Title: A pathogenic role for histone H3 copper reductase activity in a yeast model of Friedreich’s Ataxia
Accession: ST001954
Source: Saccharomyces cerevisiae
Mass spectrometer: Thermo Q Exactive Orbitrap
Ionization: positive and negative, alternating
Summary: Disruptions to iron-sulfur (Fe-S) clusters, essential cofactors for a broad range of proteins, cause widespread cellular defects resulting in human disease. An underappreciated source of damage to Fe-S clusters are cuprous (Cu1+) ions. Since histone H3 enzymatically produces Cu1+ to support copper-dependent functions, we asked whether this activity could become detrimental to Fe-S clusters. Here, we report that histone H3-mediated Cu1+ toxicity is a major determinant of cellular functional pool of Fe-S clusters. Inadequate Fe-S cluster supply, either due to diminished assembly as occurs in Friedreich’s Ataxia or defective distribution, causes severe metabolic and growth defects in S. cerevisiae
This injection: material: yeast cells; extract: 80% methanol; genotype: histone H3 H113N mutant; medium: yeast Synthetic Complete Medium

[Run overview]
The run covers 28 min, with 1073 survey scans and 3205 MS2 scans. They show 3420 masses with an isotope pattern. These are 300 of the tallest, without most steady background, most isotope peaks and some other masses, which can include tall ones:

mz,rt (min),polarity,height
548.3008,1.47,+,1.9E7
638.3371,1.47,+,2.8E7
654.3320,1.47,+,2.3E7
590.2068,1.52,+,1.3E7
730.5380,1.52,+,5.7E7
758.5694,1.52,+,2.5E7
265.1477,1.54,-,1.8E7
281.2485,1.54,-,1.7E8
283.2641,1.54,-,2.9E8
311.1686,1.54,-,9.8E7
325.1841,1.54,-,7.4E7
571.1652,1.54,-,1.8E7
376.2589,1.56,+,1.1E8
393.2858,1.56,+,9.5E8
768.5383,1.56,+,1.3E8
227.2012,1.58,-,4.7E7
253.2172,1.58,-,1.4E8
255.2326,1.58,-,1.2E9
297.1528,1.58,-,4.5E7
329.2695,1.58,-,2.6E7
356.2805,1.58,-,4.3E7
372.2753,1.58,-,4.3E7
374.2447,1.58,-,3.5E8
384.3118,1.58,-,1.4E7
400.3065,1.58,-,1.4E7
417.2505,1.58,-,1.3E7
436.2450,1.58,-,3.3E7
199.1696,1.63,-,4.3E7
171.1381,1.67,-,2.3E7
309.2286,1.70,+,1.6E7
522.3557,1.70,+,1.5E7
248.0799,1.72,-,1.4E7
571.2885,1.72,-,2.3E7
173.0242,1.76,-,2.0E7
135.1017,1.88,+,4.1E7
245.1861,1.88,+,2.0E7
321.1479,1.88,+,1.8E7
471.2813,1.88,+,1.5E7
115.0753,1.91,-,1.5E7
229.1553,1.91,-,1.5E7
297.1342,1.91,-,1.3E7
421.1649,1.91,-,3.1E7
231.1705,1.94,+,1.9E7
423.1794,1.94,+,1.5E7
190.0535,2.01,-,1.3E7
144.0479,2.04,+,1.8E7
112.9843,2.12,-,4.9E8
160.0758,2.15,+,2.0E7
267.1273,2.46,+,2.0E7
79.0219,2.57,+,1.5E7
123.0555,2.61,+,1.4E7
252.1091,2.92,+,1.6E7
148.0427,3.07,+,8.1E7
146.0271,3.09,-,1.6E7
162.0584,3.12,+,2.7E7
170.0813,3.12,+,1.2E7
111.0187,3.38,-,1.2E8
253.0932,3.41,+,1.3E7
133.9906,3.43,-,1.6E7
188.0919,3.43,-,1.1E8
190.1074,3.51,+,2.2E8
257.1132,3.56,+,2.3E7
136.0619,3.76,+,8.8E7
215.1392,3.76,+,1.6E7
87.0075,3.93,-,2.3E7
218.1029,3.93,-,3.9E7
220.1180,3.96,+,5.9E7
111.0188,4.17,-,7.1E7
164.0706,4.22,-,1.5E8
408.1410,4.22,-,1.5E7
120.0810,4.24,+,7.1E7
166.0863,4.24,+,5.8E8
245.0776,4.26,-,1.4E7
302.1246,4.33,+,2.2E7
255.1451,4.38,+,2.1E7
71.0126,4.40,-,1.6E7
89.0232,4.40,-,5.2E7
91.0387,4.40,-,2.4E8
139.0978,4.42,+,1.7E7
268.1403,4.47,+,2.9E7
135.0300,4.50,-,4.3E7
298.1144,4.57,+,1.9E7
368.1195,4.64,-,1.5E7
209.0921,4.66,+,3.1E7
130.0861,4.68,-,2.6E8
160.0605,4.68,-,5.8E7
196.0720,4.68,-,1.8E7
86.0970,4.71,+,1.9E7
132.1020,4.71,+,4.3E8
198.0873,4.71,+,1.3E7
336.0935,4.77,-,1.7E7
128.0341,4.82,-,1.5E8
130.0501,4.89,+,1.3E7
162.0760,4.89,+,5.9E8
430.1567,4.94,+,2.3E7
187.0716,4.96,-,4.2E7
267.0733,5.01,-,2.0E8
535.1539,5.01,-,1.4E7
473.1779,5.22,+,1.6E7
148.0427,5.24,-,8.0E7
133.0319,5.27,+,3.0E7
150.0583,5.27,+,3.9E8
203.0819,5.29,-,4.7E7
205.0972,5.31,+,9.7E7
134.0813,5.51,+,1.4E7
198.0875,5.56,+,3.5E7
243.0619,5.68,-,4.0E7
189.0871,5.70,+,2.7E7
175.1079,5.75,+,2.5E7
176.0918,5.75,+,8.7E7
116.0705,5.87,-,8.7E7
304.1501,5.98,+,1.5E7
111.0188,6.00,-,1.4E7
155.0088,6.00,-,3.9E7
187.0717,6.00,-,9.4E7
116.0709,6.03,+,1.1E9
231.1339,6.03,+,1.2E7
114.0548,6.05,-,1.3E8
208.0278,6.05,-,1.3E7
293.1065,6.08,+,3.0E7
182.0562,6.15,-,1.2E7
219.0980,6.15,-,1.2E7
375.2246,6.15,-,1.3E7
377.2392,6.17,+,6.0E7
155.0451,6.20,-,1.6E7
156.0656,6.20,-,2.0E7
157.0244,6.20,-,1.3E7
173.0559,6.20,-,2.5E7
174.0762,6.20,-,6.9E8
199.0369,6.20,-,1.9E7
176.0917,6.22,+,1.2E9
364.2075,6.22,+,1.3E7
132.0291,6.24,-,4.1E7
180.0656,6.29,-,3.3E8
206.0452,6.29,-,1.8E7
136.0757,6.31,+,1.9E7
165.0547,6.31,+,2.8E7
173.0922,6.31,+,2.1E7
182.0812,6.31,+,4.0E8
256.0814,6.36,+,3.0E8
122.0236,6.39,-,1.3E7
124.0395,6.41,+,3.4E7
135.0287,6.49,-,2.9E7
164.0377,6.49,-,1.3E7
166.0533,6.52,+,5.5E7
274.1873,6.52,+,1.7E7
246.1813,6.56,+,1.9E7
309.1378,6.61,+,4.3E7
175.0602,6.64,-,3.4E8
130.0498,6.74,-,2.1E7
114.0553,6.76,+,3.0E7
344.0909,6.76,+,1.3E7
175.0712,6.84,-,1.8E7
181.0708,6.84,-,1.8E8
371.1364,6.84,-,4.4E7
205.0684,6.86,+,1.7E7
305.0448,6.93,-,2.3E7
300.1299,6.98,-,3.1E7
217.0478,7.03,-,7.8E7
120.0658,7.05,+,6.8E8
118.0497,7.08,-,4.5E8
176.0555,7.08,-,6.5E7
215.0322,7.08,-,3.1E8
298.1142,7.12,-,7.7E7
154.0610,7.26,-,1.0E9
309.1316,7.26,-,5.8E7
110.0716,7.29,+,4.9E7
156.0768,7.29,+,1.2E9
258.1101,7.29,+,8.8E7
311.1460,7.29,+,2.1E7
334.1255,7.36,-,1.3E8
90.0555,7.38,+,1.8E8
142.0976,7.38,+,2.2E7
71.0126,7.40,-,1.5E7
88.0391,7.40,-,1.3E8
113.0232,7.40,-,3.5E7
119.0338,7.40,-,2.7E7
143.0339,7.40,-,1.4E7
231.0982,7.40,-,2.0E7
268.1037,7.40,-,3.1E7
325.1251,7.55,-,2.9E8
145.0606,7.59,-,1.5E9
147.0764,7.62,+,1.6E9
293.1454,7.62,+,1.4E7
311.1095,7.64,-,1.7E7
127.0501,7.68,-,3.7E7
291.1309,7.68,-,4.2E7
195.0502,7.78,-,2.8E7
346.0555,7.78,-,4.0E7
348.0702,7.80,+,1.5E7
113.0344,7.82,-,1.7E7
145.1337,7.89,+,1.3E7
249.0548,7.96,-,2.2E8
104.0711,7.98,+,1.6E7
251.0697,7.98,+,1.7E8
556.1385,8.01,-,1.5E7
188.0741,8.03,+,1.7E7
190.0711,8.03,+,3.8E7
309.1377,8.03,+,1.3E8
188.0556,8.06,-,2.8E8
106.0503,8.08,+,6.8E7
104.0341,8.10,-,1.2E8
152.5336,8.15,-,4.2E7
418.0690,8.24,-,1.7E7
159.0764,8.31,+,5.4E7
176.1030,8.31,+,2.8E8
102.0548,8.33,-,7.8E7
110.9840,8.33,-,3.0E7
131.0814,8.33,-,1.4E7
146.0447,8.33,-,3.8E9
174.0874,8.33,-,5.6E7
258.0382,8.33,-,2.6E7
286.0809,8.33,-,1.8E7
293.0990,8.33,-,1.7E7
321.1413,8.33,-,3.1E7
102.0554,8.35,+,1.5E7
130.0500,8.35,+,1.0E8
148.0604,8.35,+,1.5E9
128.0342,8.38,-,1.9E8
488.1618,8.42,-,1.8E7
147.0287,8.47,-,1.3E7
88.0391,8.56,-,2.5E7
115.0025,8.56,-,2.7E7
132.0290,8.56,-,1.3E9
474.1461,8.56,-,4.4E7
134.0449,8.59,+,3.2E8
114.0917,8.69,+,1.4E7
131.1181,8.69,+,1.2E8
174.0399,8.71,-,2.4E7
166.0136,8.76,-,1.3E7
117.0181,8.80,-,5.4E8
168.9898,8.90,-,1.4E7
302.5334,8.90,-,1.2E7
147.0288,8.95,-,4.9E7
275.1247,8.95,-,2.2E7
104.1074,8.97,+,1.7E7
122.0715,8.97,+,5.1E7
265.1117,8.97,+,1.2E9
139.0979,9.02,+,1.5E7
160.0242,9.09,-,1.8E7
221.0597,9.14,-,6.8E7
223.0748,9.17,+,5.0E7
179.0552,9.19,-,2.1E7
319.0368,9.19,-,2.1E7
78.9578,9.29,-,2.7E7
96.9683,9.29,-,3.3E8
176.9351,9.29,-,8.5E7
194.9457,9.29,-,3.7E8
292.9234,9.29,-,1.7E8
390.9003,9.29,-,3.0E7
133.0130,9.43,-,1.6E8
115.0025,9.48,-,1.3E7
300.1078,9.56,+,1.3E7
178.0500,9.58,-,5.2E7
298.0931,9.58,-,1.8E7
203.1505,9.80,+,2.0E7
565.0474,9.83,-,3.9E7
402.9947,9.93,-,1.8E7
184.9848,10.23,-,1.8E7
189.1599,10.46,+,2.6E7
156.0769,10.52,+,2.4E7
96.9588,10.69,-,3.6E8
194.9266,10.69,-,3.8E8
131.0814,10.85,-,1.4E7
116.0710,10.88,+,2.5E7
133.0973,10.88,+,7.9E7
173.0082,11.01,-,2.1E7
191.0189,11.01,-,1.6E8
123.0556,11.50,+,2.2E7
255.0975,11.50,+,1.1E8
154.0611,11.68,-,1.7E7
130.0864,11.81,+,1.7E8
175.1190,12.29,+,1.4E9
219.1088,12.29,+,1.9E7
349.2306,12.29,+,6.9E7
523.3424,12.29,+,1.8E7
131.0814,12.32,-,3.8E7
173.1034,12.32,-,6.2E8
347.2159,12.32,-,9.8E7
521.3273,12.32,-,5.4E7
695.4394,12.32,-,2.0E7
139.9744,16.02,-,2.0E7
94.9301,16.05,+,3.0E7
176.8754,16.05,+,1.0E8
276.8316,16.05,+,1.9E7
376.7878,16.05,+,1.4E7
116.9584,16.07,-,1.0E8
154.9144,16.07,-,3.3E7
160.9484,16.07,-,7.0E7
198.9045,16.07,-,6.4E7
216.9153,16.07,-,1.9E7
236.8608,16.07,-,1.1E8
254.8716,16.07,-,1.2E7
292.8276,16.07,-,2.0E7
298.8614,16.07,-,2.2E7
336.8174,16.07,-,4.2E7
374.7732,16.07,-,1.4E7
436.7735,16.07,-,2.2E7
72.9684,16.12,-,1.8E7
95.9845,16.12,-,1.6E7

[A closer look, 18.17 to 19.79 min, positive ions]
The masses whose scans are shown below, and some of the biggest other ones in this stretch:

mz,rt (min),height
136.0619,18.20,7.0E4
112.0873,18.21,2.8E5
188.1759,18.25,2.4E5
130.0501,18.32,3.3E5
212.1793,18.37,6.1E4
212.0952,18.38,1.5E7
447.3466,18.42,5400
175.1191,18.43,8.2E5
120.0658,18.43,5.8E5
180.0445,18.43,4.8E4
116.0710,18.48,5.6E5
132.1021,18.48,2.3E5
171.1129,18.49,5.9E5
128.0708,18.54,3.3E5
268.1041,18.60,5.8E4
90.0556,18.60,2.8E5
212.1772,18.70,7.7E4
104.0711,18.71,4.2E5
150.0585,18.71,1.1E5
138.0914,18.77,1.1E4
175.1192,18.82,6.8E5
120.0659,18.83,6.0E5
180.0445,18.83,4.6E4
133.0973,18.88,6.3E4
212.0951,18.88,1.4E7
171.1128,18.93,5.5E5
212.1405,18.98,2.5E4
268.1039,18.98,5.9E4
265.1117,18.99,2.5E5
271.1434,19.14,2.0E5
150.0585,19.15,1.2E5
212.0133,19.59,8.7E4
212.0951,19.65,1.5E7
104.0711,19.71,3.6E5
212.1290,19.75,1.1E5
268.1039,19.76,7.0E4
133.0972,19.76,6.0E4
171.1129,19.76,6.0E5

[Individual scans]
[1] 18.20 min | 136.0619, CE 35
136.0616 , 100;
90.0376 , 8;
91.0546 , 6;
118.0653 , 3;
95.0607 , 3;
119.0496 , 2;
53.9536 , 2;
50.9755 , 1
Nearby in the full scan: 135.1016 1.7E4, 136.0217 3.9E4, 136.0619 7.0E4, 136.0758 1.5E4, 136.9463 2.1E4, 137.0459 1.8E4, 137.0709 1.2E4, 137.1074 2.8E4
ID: Tentative composition C5H6N5+. The spectrum may be mixed.

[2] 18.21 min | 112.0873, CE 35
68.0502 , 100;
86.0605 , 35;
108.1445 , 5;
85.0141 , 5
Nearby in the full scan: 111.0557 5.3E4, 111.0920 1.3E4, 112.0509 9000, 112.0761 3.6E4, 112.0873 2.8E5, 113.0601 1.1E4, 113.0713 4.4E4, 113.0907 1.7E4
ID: The ion is C5H10N3+.
Possible structures for C5H9N3 [M+H]+ (probability): Histamine, NCCc1c[nH]cn1, p=0.28; not listed, p=0.72
Assigned peaks: m/z 68.0502 C4H6N+ (CH4N2 lost)

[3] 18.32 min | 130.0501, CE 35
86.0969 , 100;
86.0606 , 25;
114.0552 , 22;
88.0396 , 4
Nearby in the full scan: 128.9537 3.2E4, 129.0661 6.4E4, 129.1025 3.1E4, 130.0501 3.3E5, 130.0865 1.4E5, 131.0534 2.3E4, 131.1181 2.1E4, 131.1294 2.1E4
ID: Tentative composition C5H8NO3+. Much of the strong signal is not assigned to this ion.

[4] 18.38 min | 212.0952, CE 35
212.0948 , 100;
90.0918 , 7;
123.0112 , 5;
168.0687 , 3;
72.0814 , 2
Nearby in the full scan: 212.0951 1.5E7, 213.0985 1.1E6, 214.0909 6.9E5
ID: The ion is C7H18NO4S+. Class: Organic sulfonic acids and derivatives.
Assigned peaks: m/z 212.0948 C7H18NO4S+ precursor; m/z 168.0687 C5H14NO3S+ (C2H4O lost); m/z 123.0112 C3H7O3S+ (C4H11NO lost); m/z 90.0918 C4H12NO+ (C3H6O3S lost); m/z 72.0814 C4H10N+ (C3H8O4S lost)

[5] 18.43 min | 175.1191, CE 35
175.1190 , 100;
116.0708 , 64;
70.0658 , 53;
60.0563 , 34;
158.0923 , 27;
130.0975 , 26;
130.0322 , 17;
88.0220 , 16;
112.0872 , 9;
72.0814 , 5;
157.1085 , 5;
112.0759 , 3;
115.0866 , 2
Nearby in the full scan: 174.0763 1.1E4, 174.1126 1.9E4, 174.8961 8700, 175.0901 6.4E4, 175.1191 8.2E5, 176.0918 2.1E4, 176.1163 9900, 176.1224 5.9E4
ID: Level 2: Arginine | C6H14N4O2 | [M+H]+ | C(CCNC(=N)N)C(N)C(=O)O.
Assigned peaks: m/z 175.1190 C6H15N4O2+ precursor; m/z 158.0923 C6H12N3O2+ (NH3 lost); m/z 157.1085 C6H13N4O+ (H2O lost); m/z 130.0975 C5H12N3O+ (CH3NO lost); m/z 116.0708 C5H10NO2+ (piece *CCCC(N)C(=O)O); m/z 115.0866 C5H11N2O+ (CH4N2O lost); m/z 112.0872 C5H10N3+ (CH5NO2 lost); m/z 72.0814 C4H10N+ (C2H5N3O2 lost); m/z 70.0658 C4H8N+ (C2H7N3O2 lost)

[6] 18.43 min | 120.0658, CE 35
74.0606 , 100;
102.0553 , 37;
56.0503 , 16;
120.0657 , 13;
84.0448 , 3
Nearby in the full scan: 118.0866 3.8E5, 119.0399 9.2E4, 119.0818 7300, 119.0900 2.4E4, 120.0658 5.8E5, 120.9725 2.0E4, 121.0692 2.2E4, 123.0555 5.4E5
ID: Likely formula C4H9NO3 ([M+H]+, ion C4H10NO3+).
Assigned peaks: m/z 120.0657 C4H10NO3+ precursor; m/z 102.0553 C4H8NO2+ (H2O lost); m/z 74.0606 C3H8NO+ (CH2O2 lost); m/z 56.0503 C3H6N+ (CH2O2 + H2O lost)

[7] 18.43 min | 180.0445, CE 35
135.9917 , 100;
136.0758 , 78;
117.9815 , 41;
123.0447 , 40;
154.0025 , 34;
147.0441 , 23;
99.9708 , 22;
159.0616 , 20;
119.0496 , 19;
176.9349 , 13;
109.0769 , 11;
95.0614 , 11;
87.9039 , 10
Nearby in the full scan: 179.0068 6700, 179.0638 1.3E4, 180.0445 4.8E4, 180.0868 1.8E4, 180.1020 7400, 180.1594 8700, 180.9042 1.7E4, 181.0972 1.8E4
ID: Formula: undetermined. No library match. The spectrum may be mixed.

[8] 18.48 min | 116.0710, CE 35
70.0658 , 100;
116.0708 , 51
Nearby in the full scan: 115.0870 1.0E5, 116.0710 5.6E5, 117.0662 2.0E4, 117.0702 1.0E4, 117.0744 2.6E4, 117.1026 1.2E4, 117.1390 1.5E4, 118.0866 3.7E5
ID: The ion is C5H10NO2+. Possibly formed in the source.
Assigned peaks: m/z 116.0708 C5H10NO2+ precursor; m/z 70.0658 C4H8N+ (CH2O2 lost)

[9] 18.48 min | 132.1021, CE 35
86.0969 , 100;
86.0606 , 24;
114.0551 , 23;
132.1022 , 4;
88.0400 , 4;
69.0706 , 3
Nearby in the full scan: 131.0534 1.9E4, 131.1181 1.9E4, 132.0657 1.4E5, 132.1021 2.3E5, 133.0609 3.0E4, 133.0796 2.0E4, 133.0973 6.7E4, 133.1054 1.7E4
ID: Likely formula C6H13NO2 ([M+H]+, ion C6H14NO2+).
Possible structures for C6H13NO2 [M+H]+ (probability): Leucine, CC(C)CC(N)C(=O)O, p=0.23; Isoleucine, CCC(C)C(N)C(=O)O, p=0.06; not listed, p=0.71
Assigned peaks: m/z 132.1022 C6H14NO2+ precursor; m/z 88.0400 C3H6NO2+ (C3H8 lost); m/z 86.0969 C5H12N+ (CH2O2 lost); m/z 86.0606 C4H8NO+ (C2H6O lost)

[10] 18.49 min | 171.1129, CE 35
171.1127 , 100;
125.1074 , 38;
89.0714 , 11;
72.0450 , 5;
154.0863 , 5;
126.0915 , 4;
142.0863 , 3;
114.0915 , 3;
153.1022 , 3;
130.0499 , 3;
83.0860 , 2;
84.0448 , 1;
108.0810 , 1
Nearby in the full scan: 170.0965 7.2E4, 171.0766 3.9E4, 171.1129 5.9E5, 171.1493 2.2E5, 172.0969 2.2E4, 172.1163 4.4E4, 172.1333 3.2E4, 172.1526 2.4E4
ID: The ion is C8H15N2O2+.
Assigned peaks: m/z 171.1127 C8H15N2O2+ precursor; m/z 154.0863 C8H12NO2+ (NH3 lost); m/z 153.1022 C8H13N2O+ (H2O lost); m/z 142.0863 C7H12NO2+ (CH3N lost); m/z 126.0915 C7H12NO+ (CH3NO lost); m/z 125.1074 C7H13N2+ (CH2O2 lost); m/z 114.0915 C6H12NO+ (C2H3NO lost); m/z 89.0714 C3H9N2O+ (C5H6O lost); m/z 83.0860 C6H11+ (C2H4N2O2 lost); m/z 72.0450 C3H6NO+ (C5H9NO lost)

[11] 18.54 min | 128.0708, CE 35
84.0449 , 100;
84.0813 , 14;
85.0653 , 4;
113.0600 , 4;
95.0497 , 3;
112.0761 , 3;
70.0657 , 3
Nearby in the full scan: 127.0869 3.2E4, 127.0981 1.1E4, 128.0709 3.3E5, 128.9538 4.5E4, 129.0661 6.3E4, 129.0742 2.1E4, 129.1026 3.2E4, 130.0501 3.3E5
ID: The ion is C6H10NO2+.
Assigned peaks: m/z 85.0653 C5H9O+ (HNCO lost); m/z 84.0813 C5H10N+ (CO2 lost); m/z 84.0449 C4H6NO+ (C2H4O lost)

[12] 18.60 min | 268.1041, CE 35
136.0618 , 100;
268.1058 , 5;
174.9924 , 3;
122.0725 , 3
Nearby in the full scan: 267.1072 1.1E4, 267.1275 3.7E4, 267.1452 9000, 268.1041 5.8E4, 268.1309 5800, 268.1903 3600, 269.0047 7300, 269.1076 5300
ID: The ion is C10H14N5O4+.
Assigned peaks: m/z 268.1058 C10H14N5O4+ precursor; m/z 136.0618 C5H6N5+ (C5H8O4 lost)

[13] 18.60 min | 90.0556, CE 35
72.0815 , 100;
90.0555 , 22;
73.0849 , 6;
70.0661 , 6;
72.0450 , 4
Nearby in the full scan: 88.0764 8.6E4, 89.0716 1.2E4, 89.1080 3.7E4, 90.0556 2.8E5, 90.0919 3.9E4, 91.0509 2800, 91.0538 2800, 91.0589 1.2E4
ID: The ion is C3H8NO2+. Much of the strong signal is not assigned to this ion.

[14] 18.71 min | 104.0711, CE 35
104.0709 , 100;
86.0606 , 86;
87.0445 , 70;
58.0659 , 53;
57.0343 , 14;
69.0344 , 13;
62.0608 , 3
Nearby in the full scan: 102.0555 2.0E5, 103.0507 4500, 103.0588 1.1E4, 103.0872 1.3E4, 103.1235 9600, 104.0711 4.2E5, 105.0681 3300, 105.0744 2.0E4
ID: Likely formula C4H9NO2 ([M+H]+, ion C4H10NO2+).
Possible structures for C4H9NO2 [M+H]+ (probability): gamma-Aminobutyric acid, NCCCC(=O)O, p=0.36; not listed, p=0.64
Assigned peaks: m/z 104.0709 C4H10NO2+ precursor; m/z 87.0445 C4H7O2+ (NH3 lost); m/z 86.0606 C4H8NO+ (H2O lost); m/z 69.0344 C4H5O+ (H2O + NH3 lost); m/z 58.0659 C3H8N+ (CH2O2 lost); m/z 57.0343 C3H5O+ (CH5NO lost)

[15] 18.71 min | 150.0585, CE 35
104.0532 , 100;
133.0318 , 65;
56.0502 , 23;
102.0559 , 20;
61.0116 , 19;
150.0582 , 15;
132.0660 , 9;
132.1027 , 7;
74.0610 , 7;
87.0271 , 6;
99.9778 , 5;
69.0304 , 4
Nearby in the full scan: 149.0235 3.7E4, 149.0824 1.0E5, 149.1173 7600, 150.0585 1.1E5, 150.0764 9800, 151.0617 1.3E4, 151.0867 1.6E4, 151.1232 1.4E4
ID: [M+H]+, C5H11NO2S, CSCCC(N)C(=O)O, Methionine [level 2].
Assigned peaks: m/z 150.0582 C5H12NO2S+ precursor; m/z 133.0318 C5H9O2S+ (NH3 lost); m/z 104.0532 C4H10NS+ (CH2O2 lost); m/z 102.0559 C4H8NO2+ (CH4S lost); m/z 87.0271 C4H7S+ (CH5NO2 lost); m/z 74.0610 C3H8NO+ (C2H4OS lost); m/z 61.0116 C2H5S+ (C3H7NO2 lost); m/z 56.0502 C3H6N+ (C2H6O2S lost)

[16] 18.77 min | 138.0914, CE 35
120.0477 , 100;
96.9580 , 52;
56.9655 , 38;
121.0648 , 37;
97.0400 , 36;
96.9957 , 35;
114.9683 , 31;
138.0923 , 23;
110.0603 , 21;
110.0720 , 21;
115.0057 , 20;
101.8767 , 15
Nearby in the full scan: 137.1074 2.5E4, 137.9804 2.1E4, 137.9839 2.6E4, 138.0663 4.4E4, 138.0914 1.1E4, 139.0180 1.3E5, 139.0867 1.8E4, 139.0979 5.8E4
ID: Likely formula C8H11NO ([M+H]+, ion C8H12NO+). The spectrum may be mixed.

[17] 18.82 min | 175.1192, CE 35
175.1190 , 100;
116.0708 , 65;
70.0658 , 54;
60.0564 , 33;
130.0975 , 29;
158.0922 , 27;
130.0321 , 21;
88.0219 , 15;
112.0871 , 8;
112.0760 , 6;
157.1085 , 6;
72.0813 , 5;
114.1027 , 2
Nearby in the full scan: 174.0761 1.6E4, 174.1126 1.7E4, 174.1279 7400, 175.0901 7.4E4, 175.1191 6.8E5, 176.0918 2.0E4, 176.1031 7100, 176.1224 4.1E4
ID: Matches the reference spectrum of Arginine. Formula C6H14N4O2, ion [M+H]+, structure N=C(N)NCCCC(N)C(=O)O. Regioisomers cannot be ruled out by MS2.
Assigned peaks: m/z 175.1190 C6H15N4O2+ precursor; m/z 158.0922 C6H12N3O2+ (NH3 lost); m/z 157.1085 C6H13N4O+ (H2O lost); m/z 130.0975 C5H12N3O+ (CH3NO lost); m/z 116.0708 C5H10NO2+ (piece *CCCC(N)C(=O)O); m/z 114.1027 C5H12N3+ (CH3NO2 lost); m/z 112.0871 C5H10N3+ (CH5NO2 lost); m/z 72.0813 C4H10N+ (C2H5N3O2 lost); m/z 70.0658 C4H8N+ (C2H7N3O2 lost)

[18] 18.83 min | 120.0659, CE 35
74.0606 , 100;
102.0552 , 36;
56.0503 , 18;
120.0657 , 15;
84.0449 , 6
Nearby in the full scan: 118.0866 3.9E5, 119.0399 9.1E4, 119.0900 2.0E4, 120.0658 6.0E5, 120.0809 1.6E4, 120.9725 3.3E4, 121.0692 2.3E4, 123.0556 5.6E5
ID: Likely formula C4H9NO3 ([M+H]+, ion C4H10NO3+).
Assigned peaks: m/z 120.0657 C4H10NO3+ precursor; m/z 102.0552 C4H8NO2+ (H2O lost); m/z 84.0449 C4H6NO+ (2 H2O lost); m/z 74.0606 C3H8NO+ (CH2O2 lost); m/z 56.0503 C3H6N+ (CH2O2 + H2O lost)

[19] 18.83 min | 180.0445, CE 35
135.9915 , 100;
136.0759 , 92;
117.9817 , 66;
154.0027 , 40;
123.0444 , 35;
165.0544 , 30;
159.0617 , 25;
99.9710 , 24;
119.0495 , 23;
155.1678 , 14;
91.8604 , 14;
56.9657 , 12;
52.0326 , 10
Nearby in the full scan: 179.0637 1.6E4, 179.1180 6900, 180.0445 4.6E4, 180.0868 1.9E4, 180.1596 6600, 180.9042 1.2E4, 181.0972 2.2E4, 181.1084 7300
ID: Formula: undetermined. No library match.

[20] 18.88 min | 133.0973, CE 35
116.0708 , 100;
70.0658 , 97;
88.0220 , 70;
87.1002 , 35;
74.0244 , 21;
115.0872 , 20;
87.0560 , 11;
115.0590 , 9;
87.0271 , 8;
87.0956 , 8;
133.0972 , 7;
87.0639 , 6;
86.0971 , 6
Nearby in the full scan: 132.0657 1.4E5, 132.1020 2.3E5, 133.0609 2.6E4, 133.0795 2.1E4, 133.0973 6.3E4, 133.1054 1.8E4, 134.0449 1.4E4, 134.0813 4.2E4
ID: Likely formula C5H12N2O2 ([M+H]+, ion C5H13N2O2+). Class: Carboxylic acids and derivatives.
Possible structures for C5H12N2O2 [M+H]+ (probability): Ornithine, NCCCC(N)C(=O)O, p=0.25; not listed, p=0.75
Assigned peaks: m/z 133.0972 C5H13N2O2+ precursor; m/z 116.0708 C5H10NO2+ (NH3 lost); m/z 115.0872 C5H11N2O+ (H2O lost); m/z 87.0560 C3H7N2O+ (C2H6O lost); m/z 74.0244 C2H4NO2+ (C3H9N lost); m/z 70.0658 C4H8N+ (CH5NO2 lost)

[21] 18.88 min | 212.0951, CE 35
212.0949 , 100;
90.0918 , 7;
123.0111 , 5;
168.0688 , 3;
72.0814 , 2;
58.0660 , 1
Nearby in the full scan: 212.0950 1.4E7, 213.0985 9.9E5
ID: The ion is C7H18NO4S+.
Assigned peaks: m/z 212.0949 C7H18NO4S+ precursor; m/z 168.0688 C5H14NO3S+ (C2H4O lost); m/z 123.0111 C3H7O3S+ (C4H11NO lost); m/z 90.0918 C4H12NO+ (C3H6O3S lost); m/z 72.0814 C4H10N+ (C3H8O4S lost); m/z 58.0660 C3H8N+ (C4H10O4S lost)

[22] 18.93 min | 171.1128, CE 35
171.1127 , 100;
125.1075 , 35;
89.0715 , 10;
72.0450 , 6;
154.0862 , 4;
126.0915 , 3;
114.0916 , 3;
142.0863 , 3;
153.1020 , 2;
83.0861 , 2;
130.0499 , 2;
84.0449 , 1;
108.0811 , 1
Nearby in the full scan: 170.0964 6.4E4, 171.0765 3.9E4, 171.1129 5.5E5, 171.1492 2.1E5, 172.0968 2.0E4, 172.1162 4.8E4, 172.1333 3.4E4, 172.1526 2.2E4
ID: The ion is C8H15N2O2+.
Assigned peaks: m/z 171.1127 C8H15N2O2+ precursor; m/z 154.0862 C8H12NO2+ (NH3 lost); m/z 153.1020 C8H13N2O+ (H2O lost); m/z 142.0863 C7H12NO2+ (CH3N lost); m/z 126.0915 C7H12NO+ (CH3NO lost); m/z 125.1075 C7H13N2+ (CH2O2 lost); m/z 114.0916 C6H12NO+ (C2H3NO lost); m/z 89.0715 C3H9N2O+ (C5H6O lost); m/z 83.0861 C6H11+ (C2H4N2O2 lost); m/z 72.0450 C3H6NO+ (C5H9NO lost)

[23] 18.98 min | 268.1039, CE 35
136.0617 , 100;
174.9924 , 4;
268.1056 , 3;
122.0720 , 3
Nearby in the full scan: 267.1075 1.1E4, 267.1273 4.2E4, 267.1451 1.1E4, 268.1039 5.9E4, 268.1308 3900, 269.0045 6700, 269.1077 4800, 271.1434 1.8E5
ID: The ion is C10H14N5O4+.
Assigned peaks: m/z 268.1056 C10H14N5O4+ precursor; m/z 136.0617 C5H6N5+ (C5H8O4 lost)

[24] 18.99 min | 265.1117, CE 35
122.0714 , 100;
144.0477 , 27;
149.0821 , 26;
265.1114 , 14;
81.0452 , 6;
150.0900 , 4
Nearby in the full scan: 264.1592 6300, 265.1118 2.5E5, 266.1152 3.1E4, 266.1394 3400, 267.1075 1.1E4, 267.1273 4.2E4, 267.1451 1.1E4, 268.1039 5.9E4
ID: The ion is C12H17N4OS+.
Assigned peaks: m/z 265.1114 C12H17N4OS+ precursor; m/z 149.0821 C7H9N4+ (C5H8OS lost); m/z 144.0477 C6H10NOS+ (C6H7N3 lost); m/z 122.0714 C6H8N3+ (C6H9NOS lost); m/z 81.0452 C4H5N2+ (C8H12N2OS lost)

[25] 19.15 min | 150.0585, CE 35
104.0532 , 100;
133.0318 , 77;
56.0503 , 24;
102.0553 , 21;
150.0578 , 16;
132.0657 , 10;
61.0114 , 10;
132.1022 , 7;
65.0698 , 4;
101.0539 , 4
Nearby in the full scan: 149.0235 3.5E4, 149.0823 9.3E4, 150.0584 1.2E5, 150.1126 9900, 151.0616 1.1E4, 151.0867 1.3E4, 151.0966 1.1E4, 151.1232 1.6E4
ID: Putatively Methionine (C5H11NO2S, [M+H]+): CSCCC(N)C(=O)O.
Assigned peaks: m/z 150.0578 C5H12NO2S+ precursor; m/z 133.0318 C5H9O2S+ (NH3 lost); m/z 104.0532 C4H10NS+ (CH2O2 lost); m/z 102.0553 C4H8NO2+ (CH4S lost); m/z 61.0114 C2H5S+ (C3H7NO2 lost); m/z 56.0503 C3H6N+ (C2H6O2S lost)

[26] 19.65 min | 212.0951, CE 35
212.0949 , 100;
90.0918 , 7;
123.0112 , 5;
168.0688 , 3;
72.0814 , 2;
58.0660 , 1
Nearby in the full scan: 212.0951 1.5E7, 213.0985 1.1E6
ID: The ion is C7H18NO4S+.
Assigned peaks: m/z 212.0949 C7H18NO4S+ precursor; m/z 168.0688 C5H14NO3S+ (C2H4O lost); m/z 123.0112 C3H7O3S+ (C4H11NO lost); m/z 90.0918 C4H12NO+ (C3H6O3S lost); m/z 72.0814 C4H10N+ (C3H8O4S lost); m/z 58.0660 C3H8N+ (C4H10O4S lost)

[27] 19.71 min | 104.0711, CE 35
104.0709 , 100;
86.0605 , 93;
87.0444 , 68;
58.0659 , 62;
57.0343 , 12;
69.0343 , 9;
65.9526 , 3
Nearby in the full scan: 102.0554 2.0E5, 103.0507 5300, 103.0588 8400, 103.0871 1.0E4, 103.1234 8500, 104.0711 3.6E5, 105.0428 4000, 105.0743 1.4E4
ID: Likely formula C4H9NO2 ([M+H]+, ion C4H10NO2+).
Possible structures for C4H9NO2 [M+H]+ (probability): gamma-Aminobutyric acid, NCCCC(=O)O, p=0.19; not listed, p=0.81
Assigned peaks: m/z 104.0709 C4H10NO2+ precursor; m/z 87.0444 C4H7O2+ (NH3 lost); m/z 86.0605 C4H8NO+ (H2O lost); m/z 69.0343 C4H5O+ (H2O + NH3 lost); m/z 58.0659 C3H8N+ (CH2O2 lost); m/z 57.0343 C3H5O+ (CH5NO lost)

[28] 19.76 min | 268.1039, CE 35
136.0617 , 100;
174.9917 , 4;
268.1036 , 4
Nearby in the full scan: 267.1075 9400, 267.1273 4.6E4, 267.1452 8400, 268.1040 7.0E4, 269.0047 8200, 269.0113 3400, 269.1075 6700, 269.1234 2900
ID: The ion is C10H14N5O4+.
Possible structures for C10H13N5O4 [M+H]+ (probability): 2-(hydroxymethyl)-5-(2-imino-1H-purin-9-yl)oxolane-3,4-diol, N=c1nc2c(c[nH]1)ncn2C1OC(CO)C(O)C1O, p=0.06; Adenosine, Nc1ncnc2c1ncn2C1OC(CO)C(O)C1O, p=0.04; not listed, p=0.90
Assigned peaks: m/z 268.1036 C10H14N5O4+ precursor; m/z 136.0617 C5H6N5+ (C5H8O4 lost)

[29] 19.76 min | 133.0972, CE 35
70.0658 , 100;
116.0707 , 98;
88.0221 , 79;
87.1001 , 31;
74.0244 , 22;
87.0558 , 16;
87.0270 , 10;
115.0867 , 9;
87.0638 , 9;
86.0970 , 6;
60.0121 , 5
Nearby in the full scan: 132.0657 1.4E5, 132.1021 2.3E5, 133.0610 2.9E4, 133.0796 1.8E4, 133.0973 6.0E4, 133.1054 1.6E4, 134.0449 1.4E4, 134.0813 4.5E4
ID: Likely formula C5H12N2O2 ([M+H]+, ion C5H13N2O2+).
Possible structures for C5H12N2O2 [M+H]+ (probability): Ornithine, NCCCC(N)C(=O)O, p=0.26; not listed, p=0.74
Assigned peaks: m/z 116.0707 C5H10NO2+ (NH3 lost); m/z 115.0867 C5H11N2O+ (H2O lost); m/z 87.0558 C3H7N2O+ (C2H6O lost); m/z 74.0244 C2H4NO2+ (C3H9N lost); m/z 70.0658 C4H8N+ (CH5NO2 lost)

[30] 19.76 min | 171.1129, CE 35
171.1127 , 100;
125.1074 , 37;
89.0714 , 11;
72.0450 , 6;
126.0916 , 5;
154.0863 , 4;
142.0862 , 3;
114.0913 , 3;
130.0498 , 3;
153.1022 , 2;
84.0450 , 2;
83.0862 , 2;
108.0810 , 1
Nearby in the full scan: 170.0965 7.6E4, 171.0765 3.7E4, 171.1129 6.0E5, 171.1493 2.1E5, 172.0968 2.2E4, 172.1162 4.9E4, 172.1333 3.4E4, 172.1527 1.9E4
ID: The ion is C8H15N2O2+.
Assigned peaks: m/z 171.1127 C8H15N2O2+ precursor; m/z 154.0863 C8H12NO2+ (NH3 lost); m/z 153.1022 C8H13N2O+ (H2O lost); m/z 142.0862 C7H12NO2+ (CH3N lost); m/z 126.0916 C7H12NO+ (CH3NO lost); m/z 125.1074 C7H13N2+ (CH2O2 lost); m/z 114.0913 C6H12NO+ (C2H3NO lost); m/z 89.0714 C3H9N2O+ (C5H6O lost); m/z 84.0450 C4H6NO+ (C4H9NO lost); m/z 83.0862 C6H11+ (C2H4N2O2 lost); m/z 72.0450 C3H6NO+ (C5H9NO lost)

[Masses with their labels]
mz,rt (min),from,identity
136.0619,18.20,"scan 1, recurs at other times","tentatively C5H6N5+ (the spectrum may be mixed) (perhaps background, or a peak's tail)"
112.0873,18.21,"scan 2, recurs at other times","C5H10N3+ (perhaps background, or a peak's tail)"
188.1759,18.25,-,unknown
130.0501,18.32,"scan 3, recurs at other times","tentatively C5H8NO3+ (the spectrum may be mixed) (perhaps background, or a peak's tail)"
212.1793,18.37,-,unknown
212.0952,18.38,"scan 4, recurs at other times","C7H18NO4S+ (perhaps background, or a peak's tail)"
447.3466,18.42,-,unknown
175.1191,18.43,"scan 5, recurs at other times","putatively Arginine, C6H14N4O2 [M+H]+ (perhaps background, or a peak's tail)"
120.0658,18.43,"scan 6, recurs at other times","probably C4H9NO3 [M+H]+ (perhaps background, or a peak's tail)"
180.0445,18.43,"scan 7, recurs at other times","unknown (perhaps background, or a peak's tail)"
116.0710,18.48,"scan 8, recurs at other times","probably C5H10NO2+ (perhaps background, or a peak's tail)"
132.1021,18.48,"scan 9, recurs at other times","probably C6H13NO2 [M+H]+ (perhaps background, or a peak's tail)"
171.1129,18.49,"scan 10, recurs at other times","C8H15N2O2+ (perhaps background, or a peak's tail)"
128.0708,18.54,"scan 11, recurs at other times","C6H10NO2+ (perhaps background, or a peak's tail)"
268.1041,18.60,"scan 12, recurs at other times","C10H14N5O4+ (perhaps background, or a peak's tail)"
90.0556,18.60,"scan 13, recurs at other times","probably C3H8NO2+ (the spectrum may be mixed) (perhaps background, or a peak's tail)"
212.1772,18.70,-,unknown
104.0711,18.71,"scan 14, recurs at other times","probably C4H9NO2 [M+H]+ (perhaps background, or a peak's tail)"
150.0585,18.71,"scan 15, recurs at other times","putatively Methionine, C5H11NO2S [M+H]+ (perhaps background, or a peak's tail)"
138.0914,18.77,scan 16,probably C8H11NO [M+H]+ (the spectrum may be mixed)
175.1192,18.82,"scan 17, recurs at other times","putatively Arginine, C6H14N4O2 [M+H]+ (perhaps background, or a peak's tail)"
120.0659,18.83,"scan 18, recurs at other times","probably C4H9NO3 [M+H]+ (perhaps background, or a peak's tail)"
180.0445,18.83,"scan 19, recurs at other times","unknown (perhaps background, or a peak's tail)"
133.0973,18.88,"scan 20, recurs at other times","probably C5H12N2O2 [M+H]+ (perhaps background, or a peak's tail)"
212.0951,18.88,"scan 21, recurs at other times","C7H18NO4S+ (perhaps background, or a peak's tail)"
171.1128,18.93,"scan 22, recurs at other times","C8H15N2O2+ (perhaps background, or a peak's tail)"
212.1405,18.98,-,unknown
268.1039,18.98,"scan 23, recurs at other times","C10H14N5O4+ (perhaps background, or a peak's tail)"
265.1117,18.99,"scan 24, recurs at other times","C12H17N4OS+ (perhaps background, or a peak's tail)"
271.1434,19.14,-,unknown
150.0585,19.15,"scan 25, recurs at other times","putatively Methionine, C5H11NO2S [M+H]+ (perhaps background, or a peak's tail)"
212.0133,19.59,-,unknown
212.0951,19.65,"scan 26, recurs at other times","C7H18NO4S+ (perhaps background, or a peak's tail)"
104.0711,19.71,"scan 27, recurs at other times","probably C4H9NO2 [M+H]+ (perhaps background, or a peak's tail)"
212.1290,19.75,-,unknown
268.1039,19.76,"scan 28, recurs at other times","C10H14N5O4+ (perhaps background, or a peak's tail)"
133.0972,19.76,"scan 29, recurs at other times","probably C5H12N2O2 [M+H]+ (perhaps background, or a peak's tail)"
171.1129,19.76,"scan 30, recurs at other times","C8H15N2O2+ (perhaps background, or a peak's tail)"